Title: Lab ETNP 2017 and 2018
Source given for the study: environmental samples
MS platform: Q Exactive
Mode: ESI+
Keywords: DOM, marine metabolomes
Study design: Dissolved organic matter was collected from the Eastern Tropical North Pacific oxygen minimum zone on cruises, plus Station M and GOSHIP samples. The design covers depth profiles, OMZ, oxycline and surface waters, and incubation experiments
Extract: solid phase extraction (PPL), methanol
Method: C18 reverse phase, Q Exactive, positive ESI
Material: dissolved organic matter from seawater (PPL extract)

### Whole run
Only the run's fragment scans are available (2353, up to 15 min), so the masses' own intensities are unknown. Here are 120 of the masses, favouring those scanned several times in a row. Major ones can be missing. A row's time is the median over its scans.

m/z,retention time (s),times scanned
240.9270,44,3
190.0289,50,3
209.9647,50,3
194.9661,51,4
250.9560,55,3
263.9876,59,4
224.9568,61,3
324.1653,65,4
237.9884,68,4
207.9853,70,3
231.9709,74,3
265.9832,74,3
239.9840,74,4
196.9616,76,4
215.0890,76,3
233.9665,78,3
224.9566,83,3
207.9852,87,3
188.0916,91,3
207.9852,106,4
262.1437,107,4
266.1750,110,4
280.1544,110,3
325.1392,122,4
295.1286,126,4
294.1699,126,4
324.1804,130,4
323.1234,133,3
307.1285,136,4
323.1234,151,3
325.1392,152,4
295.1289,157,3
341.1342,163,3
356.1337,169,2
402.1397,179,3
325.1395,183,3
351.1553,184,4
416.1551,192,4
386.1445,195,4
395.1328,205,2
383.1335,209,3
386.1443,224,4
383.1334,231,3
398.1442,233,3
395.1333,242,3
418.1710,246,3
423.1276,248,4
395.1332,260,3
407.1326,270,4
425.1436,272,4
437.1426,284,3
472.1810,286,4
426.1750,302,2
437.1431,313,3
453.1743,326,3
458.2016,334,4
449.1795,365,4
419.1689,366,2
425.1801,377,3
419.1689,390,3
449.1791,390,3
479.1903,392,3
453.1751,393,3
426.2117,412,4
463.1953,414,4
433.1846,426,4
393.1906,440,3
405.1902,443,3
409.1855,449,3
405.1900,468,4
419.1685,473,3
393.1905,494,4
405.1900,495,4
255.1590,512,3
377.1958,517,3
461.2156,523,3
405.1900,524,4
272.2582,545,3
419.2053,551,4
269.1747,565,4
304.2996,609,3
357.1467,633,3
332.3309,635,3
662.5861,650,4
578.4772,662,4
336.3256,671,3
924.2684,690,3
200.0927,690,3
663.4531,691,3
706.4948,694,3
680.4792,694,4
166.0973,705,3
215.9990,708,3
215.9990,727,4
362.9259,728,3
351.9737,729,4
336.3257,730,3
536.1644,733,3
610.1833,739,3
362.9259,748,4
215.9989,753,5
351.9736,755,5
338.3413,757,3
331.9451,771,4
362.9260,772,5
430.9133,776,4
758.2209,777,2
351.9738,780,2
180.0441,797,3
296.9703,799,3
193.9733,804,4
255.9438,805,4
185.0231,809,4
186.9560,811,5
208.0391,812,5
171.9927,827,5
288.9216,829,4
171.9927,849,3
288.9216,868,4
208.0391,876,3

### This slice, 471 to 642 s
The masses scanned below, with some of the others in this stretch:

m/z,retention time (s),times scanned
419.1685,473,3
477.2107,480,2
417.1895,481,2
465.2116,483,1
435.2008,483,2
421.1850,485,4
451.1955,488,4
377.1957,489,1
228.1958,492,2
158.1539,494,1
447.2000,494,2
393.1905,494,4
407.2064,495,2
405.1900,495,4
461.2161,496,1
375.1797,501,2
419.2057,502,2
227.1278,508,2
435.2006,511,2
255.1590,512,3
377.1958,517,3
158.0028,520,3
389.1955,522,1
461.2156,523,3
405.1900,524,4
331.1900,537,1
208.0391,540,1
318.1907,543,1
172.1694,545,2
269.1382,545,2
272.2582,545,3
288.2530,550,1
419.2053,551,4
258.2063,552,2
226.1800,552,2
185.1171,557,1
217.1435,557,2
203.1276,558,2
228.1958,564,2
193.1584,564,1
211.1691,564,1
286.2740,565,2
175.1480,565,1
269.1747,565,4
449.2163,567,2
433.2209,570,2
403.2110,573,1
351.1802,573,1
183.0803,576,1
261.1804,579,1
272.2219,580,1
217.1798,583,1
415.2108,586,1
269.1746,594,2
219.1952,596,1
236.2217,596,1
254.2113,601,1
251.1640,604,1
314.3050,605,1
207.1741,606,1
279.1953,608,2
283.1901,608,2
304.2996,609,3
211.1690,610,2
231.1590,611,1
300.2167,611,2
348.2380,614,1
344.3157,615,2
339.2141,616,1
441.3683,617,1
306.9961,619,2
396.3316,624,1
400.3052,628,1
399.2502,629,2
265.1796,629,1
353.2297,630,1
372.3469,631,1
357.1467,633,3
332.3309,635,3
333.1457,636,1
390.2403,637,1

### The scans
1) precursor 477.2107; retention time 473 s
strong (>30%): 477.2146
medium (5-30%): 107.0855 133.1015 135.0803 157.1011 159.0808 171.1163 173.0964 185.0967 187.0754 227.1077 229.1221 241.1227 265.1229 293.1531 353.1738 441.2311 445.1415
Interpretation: Composition C25H33O9+; not identified further. A better scan would help confirm this.
Peak formulas, by exact mass: 107.0855 C8H11+; 133.1015 C10H13+; 135.0803 C9H11O+; 157.1011 C12H13+; 159.0808 C11H11O+; 171.1163 C13H15+; 173.0964 C12H13O+; 185.0967 C13H13O+; 187.0754 C12H11O2+; 229.1221 C15H17O2+; 241.1227 C16H17O2+; 265.1229 C18H17O2+; 293.1531 C20H21O2+ (loss of C5H12O7); 353.1738 C22H25O4+ (loss of C3H8O5); 477.2146 C25H33O9+ precursor

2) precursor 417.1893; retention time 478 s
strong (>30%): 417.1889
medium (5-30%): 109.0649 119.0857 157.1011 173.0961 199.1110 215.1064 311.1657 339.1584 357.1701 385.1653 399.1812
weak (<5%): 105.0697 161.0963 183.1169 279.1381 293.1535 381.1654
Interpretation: Ion formula probably C23H29O7+. A better scan would help confirm this.
Peak formulas, by exact mass: 105.0697 C8H9+; 109.0649 C7H9O+; 119.0857 C9H11+; 157.1011 C12H13+; 161.0963 C11H13O+; 173.0961 C12H13O+; 183.1169 C14H15+; 199.1110 C14H15O+; 215.1064 C14H15O2+; 279.1381 C19H19O2+ (loss of C4H10O5); 293.1535 C20H21O2+ (loss of C3H8O5); 339.1584 C21H23O4+ (loss of C2H6O3); 357.1701 C21H25O5+ (loss of C2H4O2); 385.1653 C22H25O6+ (loss of CH4O); 399.1812 C23H27O6+ (loss of H2O); 417.1889 C23H29O7+ precursor

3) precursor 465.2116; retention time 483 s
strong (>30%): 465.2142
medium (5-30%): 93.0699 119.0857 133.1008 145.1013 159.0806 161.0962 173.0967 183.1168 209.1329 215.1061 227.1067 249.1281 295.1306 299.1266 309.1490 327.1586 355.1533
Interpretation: Ion formula probably C24H33O9+.
Candidates for C24H32O9 [M+H]+, with the chance of each: 0.09 Renillafoulin A, CC(=O)OC1CCC(C)=CC2OC(=O)C(C)C2(O)C(OC(C)=O)C2C(C)(O)C(=O)C=CC12C; 0.05 C=C1C(O)CC(OC(C)=O)C2(C)C(OC(C)=O)CCC(C)=CC3OC(=O)C4(C)OC34C(O)C12; 0.05 excavatolide E, CC(=O)OC1CC(O)C(C)C2C1(C)C1(OC(C)=O)CCC(C)=CC3OC(=O)C4(C)OC34C21O; 0.04 CC(=O)OC1CC(C)=CC2OC(=O)C(C)(O)C23OC3C2C(C)=CCC(OC(C)=O)C2(C)C1O; 0.04 CC(=O)OCC1=CC2OC(=O)C(C)C2(O)C(O)C2C(C)C(=O)C=CC2(C)C(OC(C)=O)CC1; 0.73 none of these
Peak formulas, by exact mass: 93.0699 C7H9+; 119.0857 C9H11+; 133.1008 C10H13+; 145.1013 C11H13+; 159.0806 C11H11O+; 161.0962 C11H13O+; 173.0967 C12H13O+; 183.1168 C14H15+; 209.1329 C16H17+; 215.1061 C14H15O2+; 227.1067 C15H15O2+; 249.1281 C18H17O+; 327.1586 C20H23O4+ (loss of C4H10O5); 355.1533 C21H23O5+; 465.2142 C24H33O9+ precursor

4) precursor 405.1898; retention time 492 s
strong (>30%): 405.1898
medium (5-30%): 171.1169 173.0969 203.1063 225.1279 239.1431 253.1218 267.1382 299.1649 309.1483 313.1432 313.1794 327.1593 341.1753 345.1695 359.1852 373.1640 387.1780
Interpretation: Ion C22H29O7+, likely [M+H]+ of C22H28O7; structure open.
Peak formulas, by exact mass: 171.1169 C13H15+; 173.0969 C12H13O+; 203.1063 C13H15O2+; 225.1279 C16H17O+ (loss of C6H12O6); 239.1431 C17H19O+ (loss of C5H10O6); 253.1218 C17H17O2+ (loss of C5H12O5); 267.1382 C18H19O2+ (loss of C4H10O5); 299.1649 C19H23O3+ (loss of C3H6O4); 309.1483 C20H21O3+; 313.1432 C19H21O4+ (loss of C3H8O3); 313.1794 C20H25O3+ (loss of C2H4O4); 327.1593 C20H23O4+ (loss of C2H6O3); 341.1753 C21H25O4+ (loss of CH2O2 + H2O); 345.1695 C20H25O5+ (loss of C2H4O2); 359.1852 C21H27O5+ (loss of CH2O2); 373.1640 C21H25O6+ (loss of CH4O); 405.1898 C22H29O7+ precursor

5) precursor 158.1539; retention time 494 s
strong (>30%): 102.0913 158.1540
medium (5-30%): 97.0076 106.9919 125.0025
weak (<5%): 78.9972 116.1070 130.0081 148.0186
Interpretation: Ion C9H20NO+, likely [M+H]+ of C9H19NO; structure open.

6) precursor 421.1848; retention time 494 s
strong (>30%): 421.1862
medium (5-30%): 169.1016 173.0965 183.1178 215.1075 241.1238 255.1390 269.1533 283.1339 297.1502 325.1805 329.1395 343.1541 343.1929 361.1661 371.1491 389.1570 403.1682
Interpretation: Ion formula probably C22H29O8+.
Peak formulas, by exact mass: 169.1016 C13H13+; 173.0965 C12H13O+; 183.1178 C14H15+; 215.1075 C14H15O2+; 269.1533 C18H21O2+ (loss of C4H8O6); 325.1805 C21H25O3+ (loss of CH4O5); 343.1541 C20H23O5+ (loss of C2H6O3); 371.1491 C21H23O6+; 421.1862 C22H29O8+ precursor

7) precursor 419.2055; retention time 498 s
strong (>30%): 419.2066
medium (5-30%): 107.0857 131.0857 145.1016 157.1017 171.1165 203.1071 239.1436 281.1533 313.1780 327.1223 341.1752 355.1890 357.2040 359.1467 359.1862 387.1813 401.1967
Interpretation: Ion formula probably C23H31O7+.
Peak formulas, by exact mass: 107.0857 C8H11+; 131.0857 C10H11+; 145.1016 C11H13+; 157.1017 C12H13+; 171.1165 C13H15+; 203.1071 C13H15O2+; 239.1436 C17H19O+ (loss of C6H12O6); 281.1533 C19H21O2+ (loss of C4H10O5); 341.1752 C21H25O4+ (loss of C2H6O3); 359.1862 C21H27O5+ (loss of C2H4O2); 387.1813 C22H27O6+ (loss of CH4O); 401.1967 C23H29O6+ (loss of H2O); 419.2066 C23H31O7+ precursor

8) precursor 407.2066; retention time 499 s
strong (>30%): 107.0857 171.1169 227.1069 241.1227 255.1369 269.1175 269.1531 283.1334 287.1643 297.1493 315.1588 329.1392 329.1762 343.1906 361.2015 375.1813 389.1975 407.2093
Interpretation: Ion C22H31O7+, likely [M+H]+ of C22H30O7; structure open.
Peak formulas, by exact mass: 107.0857 C8H11+; 171.1169 C13H15+; 227.1069 C15H15O2+ (loss of C7H16O5); 241.1227 C16H17O2+ (loss of C6H14O5); 269.1531 C18H21O2+ (loss of C4H10O5); 287.1643 C18H23O3+ (loss of C4H8O4); 297.1493 C19H21O3+; 315.1588 C19H23O4+ (loss of C3H8O3); 329.1392 C19H21O5+; 343.1906 C21H27O4+ (loss of CH2O2 + H2O); 361.2015 C21H29O5+ (loss of CH2O2); 375.1813 C21H27O6+ (loss of CH4O); 407.2093 C22H31O7+ precursor

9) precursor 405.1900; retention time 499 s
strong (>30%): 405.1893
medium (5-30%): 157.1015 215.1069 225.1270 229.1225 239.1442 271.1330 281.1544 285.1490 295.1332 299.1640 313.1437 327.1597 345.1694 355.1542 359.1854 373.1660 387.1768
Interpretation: Ion C22H29O7+, likely [M+H]+ of C22H28O7; structure open.
Peak formulas, by exact mass: 157.1015 C12H13+; 215.1069 C14H15O2+ (loss of C8H14O5); 225.1270 C16H17O+ (loss of C6H12O6); 229.1225 C15H17O2+ (loss of C7H12O5); 271.1330 C17H19O3+ (loss of C5H10O4); 281.1544 C19H21O2+ (loss of C3H8O5); 285.1490 C18H21O3+ (loss of C4H8O4); 295.1332 C19H19O3+; 299.1640 C19H23O3+ (loss of C3H6O4); 313.1437 C19H21O4+ (loss of C3H8O3); 327.1597 C20H23O4+ (loss of C2H6O3); 345.1694 C20H25O5+ (loss of C2H4O2); 355.1542 C21H23O5+; 359.1854 C21H27O5+ (loss of CH2O2); 405.1893 C22H29O7+ precursor

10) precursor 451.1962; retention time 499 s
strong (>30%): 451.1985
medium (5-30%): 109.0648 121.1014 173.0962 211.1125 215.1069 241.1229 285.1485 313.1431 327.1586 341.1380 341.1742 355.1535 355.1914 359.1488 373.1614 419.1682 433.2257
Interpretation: Ion formula probably C23H31O9+.
Peak formulas, by exact mass: 109.0648 C7H9O+; 121.1014 C9H13+; 173.0962 C12H13O+; 211.1125 C15H15O+; 215.1069 C14H15O2+; 241.1229 C16H17O2+; 285.1485 C18H21O3+ (loss of C5H10O6); 313.1431 C19H21O4+ (loss of C4H10O5); 327.1586 C20H23O4+ (loss of C3H8O5); 341.1380 C20H21O5+; 341.1742 C21H25O4+ (loss of C2H6O5); 355.1535 C21H23O5+; 355.1914 C22H27O4+ (loss of CH4O5); 359.1488 C20H23O6+ (loss of C3H8O3); 451.1985 C23H31O9+ precursor

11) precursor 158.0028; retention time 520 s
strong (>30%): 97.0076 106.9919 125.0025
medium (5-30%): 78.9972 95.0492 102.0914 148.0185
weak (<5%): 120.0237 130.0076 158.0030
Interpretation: No formula scored well. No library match.

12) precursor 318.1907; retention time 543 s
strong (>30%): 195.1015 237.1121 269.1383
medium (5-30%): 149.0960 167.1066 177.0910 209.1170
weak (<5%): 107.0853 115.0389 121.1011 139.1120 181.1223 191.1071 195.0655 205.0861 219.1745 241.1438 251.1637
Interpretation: Ion C15H28NO6+, likely [M+NH4]+ of C15H24O6; structure open.
Peak formulas, by exact mass: 107.0853 C8H11+; 149.0960 C10H13O+; 167.1066 C10H15O2+ (loss of C5H13NO4); 205.0861 C12H13O3+; 209.1170 C12H17O3+; 237.1121 C13H17O4+; 269.1383 C14H21O5+

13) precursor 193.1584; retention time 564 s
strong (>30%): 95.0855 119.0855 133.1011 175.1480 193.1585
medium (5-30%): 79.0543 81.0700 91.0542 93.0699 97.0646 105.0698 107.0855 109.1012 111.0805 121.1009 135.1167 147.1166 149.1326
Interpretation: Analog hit: b-Caryophyllene oxide | C=C1CCC2OC2(C)CCC2C1CC2(C)C | [M+H]+ | delta -28.0313 | -C2H4. That gives C13H20O ([M+H]+). Treat the relationship as a lead only.
Peak formulas, by exact mass: 79.0543 C6H7+ (loss of C7H14O); 81.0700 C6H9+ (loss of C7H12O); 91.0542 C7H7+ (loss of C6H14O); 93.0699 C7H9+ (loss of C6H12O); 95.0855 C7H11+ (loss of C6H10O); 97.0646 C6H9O+ (loss of C7H12); 105.0698 C8H9+ (loss of C5H12O); 107.0855 C8H11+ (loss of C5H10O); 109.1012 C8H13+ (loss of C5H8O); 111.0805 C7H11O+ (loss of C6H10); 119.0855 C9H11+ (loss of C4H10O); 121.1009 C9H13+ (loss of C4H8O); 133.1011 C10H13+ (loss of C3H8O); 135.1167 C10H15+ (loss of C3H6O); 147.1166 C11H15+ (loss of C2H6O); 149.1326 C11H17+ (loss of C2H4O); 175.1480 C13H19+ (loss of H2O); 193.1585 C13H21O+ precursor

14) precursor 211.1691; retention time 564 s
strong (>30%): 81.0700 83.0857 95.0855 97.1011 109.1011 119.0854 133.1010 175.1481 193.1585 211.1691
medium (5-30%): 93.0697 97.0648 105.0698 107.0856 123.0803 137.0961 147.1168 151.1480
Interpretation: Probably FA 13:1;O, C13H24O3, as [M+H-H2O]+.
Peak formulas, by exact mass: 81.0700 C6H9+ (loss of C7H14O2); 83.0857 C6H11+ (loss of C7H12O2); 93.0697 C7H9+ (loss of C6H14O2); 95.0855 C7H11+ (loss of C6H12O2); 97.0648 C6H9O+ (loss of C7H14O); 97.1011 C7H13+ (loss of C6H10O2); 105.0698 C8H9+; 107.0856 C8H11+ (loss of C5H12O2); 109.1011 C8H13+ (loss of C5H10O2); 123.0803 C8H11O+ (loss of C5H12O); 133.1010 C10H13+; 137.0961 C9H13O+ (loss of C4H10O); 147.1168 C11H15+; 151.1480 C11H19+ (loss of C2H4O2); 175.1481 C13H19+ (loss of 2 H2O); 193.1585 C13H21O+ (loss of H2O); 211.1691 C13H23O2+ precursor

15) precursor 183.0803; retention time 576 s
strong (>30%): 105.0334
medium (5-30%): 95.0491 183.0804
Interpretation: Ion C13H11O+, likely [M+H]+ of C13H10O; structure open.
Candidates for C13H10O [M+H]+, with the chance of each: 0.32 Benzophenone, O=C(c1ccccc1)c1ccccc1; 0.05 Atractylodin, CC=CC#CC#CC=Cc1ccco1; 0.63 none of these
Peak formulas, by exact mass: 95.0491 C6H7O+ (loss of C7H4); 105.0334 C7H5O+ (loss of C6H6); 183.0804 C13H11O+ precursor

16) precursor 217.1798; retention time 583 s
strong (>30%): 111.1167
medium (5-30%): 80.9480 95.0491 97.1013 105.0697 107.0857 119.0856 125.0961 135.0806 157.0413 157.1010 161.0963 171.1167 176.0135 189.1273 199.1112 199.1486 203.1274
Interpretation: Ion C12H25O3+, likely [M+H]+ of C12H24O3; structure open.
Peak formulas, by exact mass: 95.0491 C6H7O+; 97.1013 C7H13+ (loss of C5H12O3); 105.0697 C8H9+; 107.0857 C8H11+; 111.1167 C8H15+ (loss of C4H10O3); 119.0856 C9H11+

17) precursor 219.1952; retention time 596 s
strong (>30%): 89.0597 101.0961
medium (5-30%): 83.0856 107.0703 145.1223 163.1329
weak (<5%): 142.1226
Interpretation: Composition C12H27O3+; not identified further. Class: Organooxygen compounds.
Peak formulas, by exact mass: 83.0856 C6H11+; 101.0961 C6H13O+ (loss of C6H14O2); 107.0703 C4H11O3+ (loss of C8H16); 145.1223 C8H17O2+ (loss of C4H10O); 163.1329 C8H19O3+ (loss of C4H8)

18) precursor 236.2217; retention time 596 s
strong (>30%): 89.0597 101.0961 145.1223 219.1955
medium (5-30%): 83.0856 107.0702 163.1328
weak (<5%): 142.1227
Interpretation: [M+NH4]+ of C12H26O3, probably 1-[2-(2-butoxyethoxy)ethoxy]butane, CCCCOCCOCCOCCCC. Class: Organooxygen compounds.
Candidates for C12H26O3 [M+NH4]+, with the chance of each: 0.80 1-[2-(2-butoxyethoxy)ethoxy]butane, CCCCOCCOCCOCCCC; 0.20 none of these
Peak formulas, by exact mass: 83.0856 C6H11+; 101.0961 C6H13O+; 107.0702 C4H11O3+ (loss of C8H19N); 163.1328 C8H19O3+ (loss of C4H11N); 219.1955 C12H27O3+ (loss of NH3)

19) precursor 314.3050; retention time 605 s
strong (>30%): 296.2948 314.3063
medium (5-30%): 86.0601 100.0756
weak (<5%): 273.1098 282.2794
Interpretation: Ion C19H40NO2+, likely [M+H]+ of C19H39NO2; structure open.
Peak formulas, by exact mass: 86.0601 C4H8NO+; 100.0756 C5H10NO+; 296.2948 C19H38NO+ (loss of H2O); 314.3063 C19H40NO2+ precursor

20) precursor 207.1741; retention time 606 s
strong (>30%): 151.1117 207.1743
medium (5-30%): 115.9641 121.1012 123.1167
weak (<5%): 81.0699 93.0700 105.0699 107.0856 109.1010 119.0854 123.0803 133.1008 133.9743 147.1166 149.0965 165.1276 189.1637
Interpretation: Ion C14H23O+, likely [M+H]+ of C14H22O; structure open.
Peak formulas, by exact mass: 81.0699 C6H9+ (loss of C8H14O); 93.0700 C7H9+ (loss of C7H14O); 105.0699 C8H9+ (loss of C6H14O); 107.0856 C8H11+ (loss of C6H12O); 109.1010 C8H13+ (loss of C6H10O); 119.0854 C9H11+ (loss of C5H12O); 121.1012 C9H13+ (loss of C5H10O); 123.0803 C8H11O+ (loss of C6H12); 123.1167 C9H15+ (loss of C5H8O); 133.1008 C10H13+ (loss of C4H10O); 147.1166 C11H15+ (loss of C3H8O); 149.0965 C10H13O+ (loss of C4H10); 151.1117 C10H15O+ (loss of C4H8); 165.1276 C11H17O+ (loss of C3H6); 189.1637 C14H21+ (loss of H2O); 207.1743 C14H23O+ precursor

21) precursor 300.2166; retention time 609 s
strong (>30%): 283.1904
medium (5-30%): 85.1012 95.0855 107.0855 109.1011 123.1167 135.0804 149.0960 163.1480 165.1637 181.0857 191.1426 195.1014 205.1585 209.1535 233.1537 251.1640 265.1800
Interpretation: Composition C16H30NO4+; not identified further.
Peak formulas, by exact mass: 85.1012 C6H13+; 95.0855 C7H11+; 107.0855 C8H11+ (loss of C8H19NO4); 109.1011 C8H13+ (loss of C8H17NO4); 123.1167 C9H15+ (loss of C7H15NO4); 135.0804 C9H11O+; 149.0960 C10H13O+; 163.1480 C12H19+ (loss of C4H11NO4); 165.1637 C12H21+ (loss of C4H9NO4); 191.1426 C13H19O+; 205.1585 C14H21O+; 209.1535 C13H21O2+ (loss of C3H9NO2); 233.1537 C15H21O2+; 251.1640 C15H23O3+; 265.1800 C16H25O3+ (loss of H2O + NH3); 283.1904 C16H27O4+ (loss of NH3)

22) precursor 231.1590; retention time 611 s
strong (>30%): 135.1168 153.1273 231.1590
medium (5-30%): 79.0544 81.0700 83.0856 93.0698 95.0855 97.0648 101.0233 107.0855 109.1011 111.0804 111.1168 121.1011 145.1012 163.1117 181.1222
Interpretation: Composition C12H23O4+; not identified further.
Peak formulas, by exact mass: 79.0544 C6H7+; 81.0700 C6H9+ (loss of C6H14O4); 83.0856 C6H11+ (loss of C6H12O4); 93.0698 C7H9+; 95.0855 C7H11+ (loss of C5H12O4); 97.0648 C6H9O+ (loss of C6H14O3); 101.0233 C4H5O3+ (loss of C8H18O); 107.0855 C8H11+; 109.1011 C8H13+ (loss of C4H10O4); 111.0804 C7H11O+ (loss of C5H12O3); 111.1168 C8H15+ (loss of C4H8O4); 121.1011 C9H13+; 135.1168 C10H15+; 145.1012 C11H13+; 153.1273 C10H17O+ (loss of C2H6O3); 163.1117 C11H15O+; 181.1222 C11H17O2+; 231.1590 C12H23O4+ precursor

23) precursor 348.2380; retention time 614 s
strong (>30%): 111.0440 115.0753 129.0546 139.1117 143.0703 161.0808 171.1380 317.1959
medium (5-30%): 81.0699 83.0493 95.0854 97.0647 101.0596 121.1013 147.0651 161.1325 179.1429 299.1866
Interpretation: Composition C17H34NO6+; not identified further.
Peak formulas, by exact mass: 81.0699 C6H9+; 83.0493 C5H7O+; 95.0854 C7H11+; 97.0647 C6H9O+; 101.0596 C5H9O2+; 111.0440 C6H7O2+; 115.0753 C6H11O2+; 121.1013 C9H13+; 129.0546 C6H9O3+; 139.1117 C9H15O+; 143.0703 C7H11O3+; 147.0651 C6H11O4+; 161.0808 C7H13O4+ (loss of C10H21NO2); 161.1325 C12H17+; 171.1380 C10H19O2+ (loss of C7H15NO4); 179.1429 C12H19O+; 317.1959 C16H29O6+ (loss of CH5N)

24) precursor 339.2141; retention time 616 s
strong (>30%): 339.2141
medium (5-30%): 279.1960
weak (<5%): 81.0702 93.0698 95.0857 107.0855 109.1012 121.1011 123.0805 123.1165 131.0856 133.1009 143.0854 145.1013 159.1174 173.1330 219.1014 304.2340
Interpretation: Ion formula probably C17H32NaO5+. Another ion of the same compound would help confirm this.
Peak formulas, by exact mass: 81.0702 C6H9+; 93.0698 C7H9+; 95.0857 C7H11+; 107.0855 C8H11+; 109.1012 C8H13+; 121.1011 C9H13+; 123.0805 C8H11O+; 123.1165 C9H15+; 131.0856 C10H11+; 133.1009 C10H13+; 143.0854 C11H11+; 145.1013 C11H13+; 159.1174 C12H15+; 173.1330 C13H17+; 279.1960 C17H27O3+; 339.2141 C17H32NaO5+ precursor

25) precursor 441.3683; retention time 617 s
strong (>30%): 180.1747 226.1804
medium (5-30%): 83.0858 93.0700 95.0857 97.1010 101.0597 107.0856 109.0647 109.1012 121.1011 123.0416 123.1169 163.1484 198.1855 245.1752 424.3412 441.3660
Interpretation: Ion formula probably C25H49N2O4+. Another ion of the same compound would help confirm this.
Peak formulas, by exact mass: 83.0858 C6H11+; 93.0700 C7H9+; 95.0857 C7H11+; 97.1010 C7H13+; 101.0597 C5H9O2+; 107.0856 C8H11+; 109.0647 C7H9O+; 109.1012 C8H13+; 121.1011 C9H13+; 123.1169 C9H15+; 163.1484 C12H19+; 180.1747 C12H22N+; 198.1855 C12H24NO+; 226.1804 C13H24NO2+; 245.1752 C13H25O4+ (loss of C12H24N2); 424.3412 C25H46NO4+ (loss of NH3); 441.3660 C25H49N2O4+ precursor

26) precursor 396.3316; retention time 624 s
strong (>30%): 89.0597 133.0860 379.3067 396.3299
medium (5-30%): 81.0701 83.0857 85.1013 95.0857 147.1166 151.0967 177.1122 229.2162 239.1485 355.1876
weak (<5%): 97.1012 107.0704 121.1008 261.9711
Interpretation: Ion C20H46NO6+, likely [M+NH4]+ of C20H42O6; structure open. Class: Organooxygen compounds.
Candidates for C20H42O6 [M+NH4]+, with the chance of each: 0.52 2-[2-[2-[2-(2-decoxyethoxy)ethoxy]ethoxy]ethoxy]ethanol, CCCCCCCCCCOCCOCCOCCOCCOCCO; 0.06 CCCCC(C)CCCCOCCOCCOCCOCCOCCO; 0.05 CCCCCCC(C)CCOCCOCCOCCOCCOCCO; 0.04 CC(C)CCCCCCCOCCOCCOCCOCCOCCO; 0.04 CCCCCC(C)CCCOCCOCCOCCOCCOCCO; 0.29 none of these
Peak formulas, by exact mass: 81.0701 C6H9+; 83.0857 C6H11+; 85.1013 C6H13+; 89.0597 C4H9O2+; 95.0857 C7H11+; 97.1012 C7H13+; 107.0704 C4H11O3+; 121.1008 C9H13+; 133.0860 C6H13O3+; 147.1166 C11H15+; 151.0967 C6H15O4+; 177.1122 C8H17O4+; 239.1485 C10H23O6+ (loss of C10H23N); 396.3299 C20H46NO6+ precursor

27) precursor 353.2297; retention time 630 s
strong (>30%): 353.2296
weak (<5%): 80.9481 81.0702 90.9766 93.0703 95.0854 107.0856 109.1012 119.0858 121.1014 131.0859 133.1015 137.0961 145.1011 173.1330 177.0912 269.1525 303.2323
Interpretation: Composition C18H34NaO5+; not identified further. Another ion of the same compound would help confirm this.
Peak formulas, by exact mass: 81.0702 C6H9+; 93.0703 C7H9+; 95.0854 C7H11+; 107.0856 C8H11+; 109.1012 C8H13+; 119.0858 C9H11+; 121.1014 C9H13+; 131.0859 C10H11+; 133.1015 C10H13+; 137.0961 C9H13O+; 145.1011 C11H13+; 173.1330 C13H17+; 177.0912 C11H13O2+; 353.2296 C18H34NaO5+ precursor

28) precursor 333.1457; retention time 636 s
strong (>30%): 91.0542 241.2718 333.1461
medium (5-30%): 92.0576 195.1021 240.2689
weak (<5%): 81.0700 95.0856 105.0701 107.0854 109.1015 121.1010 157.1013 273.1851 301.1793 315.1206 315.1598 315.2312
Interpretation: Low-mass fragments fit 95.0856 C7H11+, 91.0542 C7H7+. Possible markers: 91.0542 (benzyl or tropylium). No formula scored well. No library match.

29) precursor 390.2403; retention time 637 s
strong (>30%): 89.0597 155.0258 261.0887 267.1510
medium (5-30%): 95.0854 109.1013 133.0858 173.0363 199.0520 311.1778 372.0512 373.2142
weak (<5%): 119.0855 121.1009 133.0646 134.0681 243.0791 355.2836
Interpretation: Ion formula probably C20H37ClNO4+.
Candidates for C20H33ClO4 [M+NH4]+, with the chance of each: 0.15 CC(C)(C)CC(C)(C)c1ccc(OCCOCCOCCO)c(Cl)c1 (in silico); 0.85 none of these
Peak formulas, by exact mass: 95.0854 C7H11+; 109.1013 C8H13+; 119.0855 C9H11+; 121.1009 C9H13+; 155.0258 C8H8ClO+; 173.0363 C8H10ClO2+; 199.0520 C10H12ClO2+; 261.0887 C12H18ClO4+ (loss of C8H19N); 311.1778 C18H28ClO2+; 373.2142 C20H34ClO4+ (loss of NH3)

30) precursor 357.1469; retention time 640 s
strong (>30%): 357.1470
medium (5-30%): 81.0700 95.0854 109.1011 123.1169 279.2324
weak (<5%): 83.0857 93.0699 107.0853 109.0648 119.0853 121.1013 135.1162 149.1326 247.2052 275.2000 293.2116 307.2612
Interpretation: Low-mass fragments fit 149.1326 C11H17+, 123.1169 C9H15+, 121.1013 C9H13+, 119.0853 C9H11+, 109.1011 C8H13+, 109.0648 C7H9O+, 107.0853 C8H11+, 95.0854 C7H11+, 93.0699 C7H9+, 83.0857 C6H11+, 81.0700 C6H9+. No formula scored well. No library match.

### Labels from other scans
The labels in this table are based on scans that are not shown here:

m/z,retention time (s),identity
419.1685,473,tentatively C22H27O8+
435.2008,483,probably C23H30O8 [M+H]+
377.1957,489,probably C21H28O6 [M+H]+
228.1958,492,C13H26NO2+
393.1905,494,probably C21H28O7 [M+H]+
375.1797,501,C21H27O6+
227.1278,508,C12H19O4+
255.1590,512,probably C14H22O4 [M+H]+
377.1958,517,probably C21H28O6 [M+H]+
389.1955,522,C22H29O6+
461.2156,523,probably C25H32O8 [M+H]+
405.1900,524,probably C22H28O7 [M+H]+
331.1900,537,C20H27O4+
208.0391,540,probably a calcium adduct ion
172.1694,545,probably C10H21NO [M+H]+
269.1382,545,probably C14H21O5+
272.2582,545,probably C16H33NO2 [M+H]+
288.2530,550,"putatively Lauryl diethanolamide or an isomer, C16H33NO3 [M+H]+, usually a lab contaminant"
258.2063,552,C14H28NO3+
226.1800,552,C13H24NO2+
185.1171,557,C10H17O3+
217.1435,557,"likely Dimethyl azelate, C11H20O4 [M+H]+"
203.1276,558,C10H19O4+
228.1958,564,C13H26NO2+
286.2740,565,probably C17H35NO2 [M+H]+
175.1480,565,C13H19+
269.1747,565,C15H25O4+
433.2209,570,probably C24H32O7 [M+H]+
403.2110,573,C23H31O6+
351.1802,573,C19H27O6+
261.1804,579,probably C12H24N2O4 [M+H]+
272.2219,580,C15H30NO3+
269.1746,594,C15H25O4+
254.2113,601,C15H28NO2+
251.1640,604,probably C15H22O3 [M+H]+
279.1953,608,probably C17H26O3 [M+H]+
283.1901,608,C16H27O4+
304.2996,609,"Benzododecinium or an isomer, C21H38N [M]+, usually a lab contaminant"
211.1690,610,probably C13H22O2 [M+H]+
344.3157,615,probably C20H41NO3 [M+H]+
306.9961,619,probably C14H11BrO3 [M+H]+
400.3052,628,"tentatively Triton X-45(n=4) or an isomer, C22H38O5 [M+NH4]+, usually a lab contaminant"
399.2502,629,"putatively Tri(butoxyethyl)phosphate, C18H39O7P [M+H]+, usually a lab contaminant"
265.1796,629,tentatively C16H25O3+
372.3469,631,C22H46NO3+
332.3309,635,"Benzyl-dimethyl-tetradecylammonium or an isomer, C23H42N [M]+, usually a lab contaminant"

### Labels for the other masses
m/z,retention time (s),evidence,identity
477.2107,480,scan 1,probably C25H33O9+
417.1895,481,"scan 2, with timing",probably [M+H-H2O]+ of the molecule that gives 435.2008 (C23H30O8)
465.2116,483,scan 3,tentatively C24H33O9+
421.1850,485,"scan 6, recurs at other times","tentatively C22H29O8+ (perhaps background, or a peak's tail)"
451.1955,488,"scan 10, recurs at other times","tentatively C23H31O9+ (perhaps background, or a peak's tail)"
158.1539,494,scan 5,probably C9H19NO [M+H]+
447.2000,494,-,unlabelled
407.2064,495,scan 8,probably C22H30O7 [M+H]+
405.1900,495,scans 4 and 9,probably C22H28O7 [M+H]+
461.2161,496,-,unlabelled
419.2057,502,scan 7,tentatively C23H31O7+
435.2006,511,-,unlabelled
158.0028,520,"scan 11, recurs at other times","unlabelled (perhaps background, or a peak's tail)"
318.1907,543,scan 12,probably C15H24O6 [M+NH4]+
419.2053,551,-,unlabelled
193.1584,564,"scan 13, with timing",probably [M+H-2H2O]+ of the molecule that gives 211.1691 (likely FA 13:1;O)
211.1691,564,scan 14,"likely FA 13:1;O, C13H24O3 [M+H-H2O]+"
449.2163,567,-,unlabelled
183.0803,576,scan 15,probably C13H10O [M+H]+
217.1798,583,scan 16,probably C12H24O3 [M+H]+
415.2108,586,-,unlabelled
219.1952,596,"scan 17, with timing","probably [M+H]+ of the molecule that gives 236.2217 (likely 1-[2-(2-butoxyethoxy)ethoxy]butane), usually a lab contaminant"
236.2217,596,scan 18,"likely 1-[2-(2-butoxyethoxy)ethoxy]butane, C12H26O3 [M+NH4]+, usually a lab contaminant"
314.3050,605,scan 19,probably C19H39NO2 [M+H]+
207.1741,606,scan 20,probably C14H22O [M+H]+
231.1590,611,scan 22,C12H23O4+
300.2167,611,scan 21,C16H30NO4+
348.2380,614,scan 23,C17H34NO6+
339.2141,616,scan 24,tentatively C17H32NaO5+
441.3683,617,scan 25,tentatively C25H49N2O4+
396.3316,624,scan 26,probably C20H42O6 [M+NH4]+
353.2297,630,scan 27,probably C18H34NaO5+
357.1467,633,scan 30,unlabelled
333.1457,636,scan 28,unlabelled
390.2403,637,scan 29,tentatively C20H37ClNO4+

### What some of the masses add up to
- At 483 s, 2 masses probably come from one molecule, C23H30O8: 435.2008 [M+H]+ and 417.1895 [M+H-H2O]+.
- At 564 s, 2 masses probably come from one molecule, likely FA 13:1;O (C13H24O3): 211.1691 [M+H-H2O]+ and 193.1584 [M+H-2H2O]+.
- At 596 s, 2 masses probably come from one molecule, likely 1-[2-(2-butoxyethoxy)ethoxy]butane (C12H26O3), usually a lab contaminant: 236.2217 [M+NH4]+ and 219.1952 [M+H]+.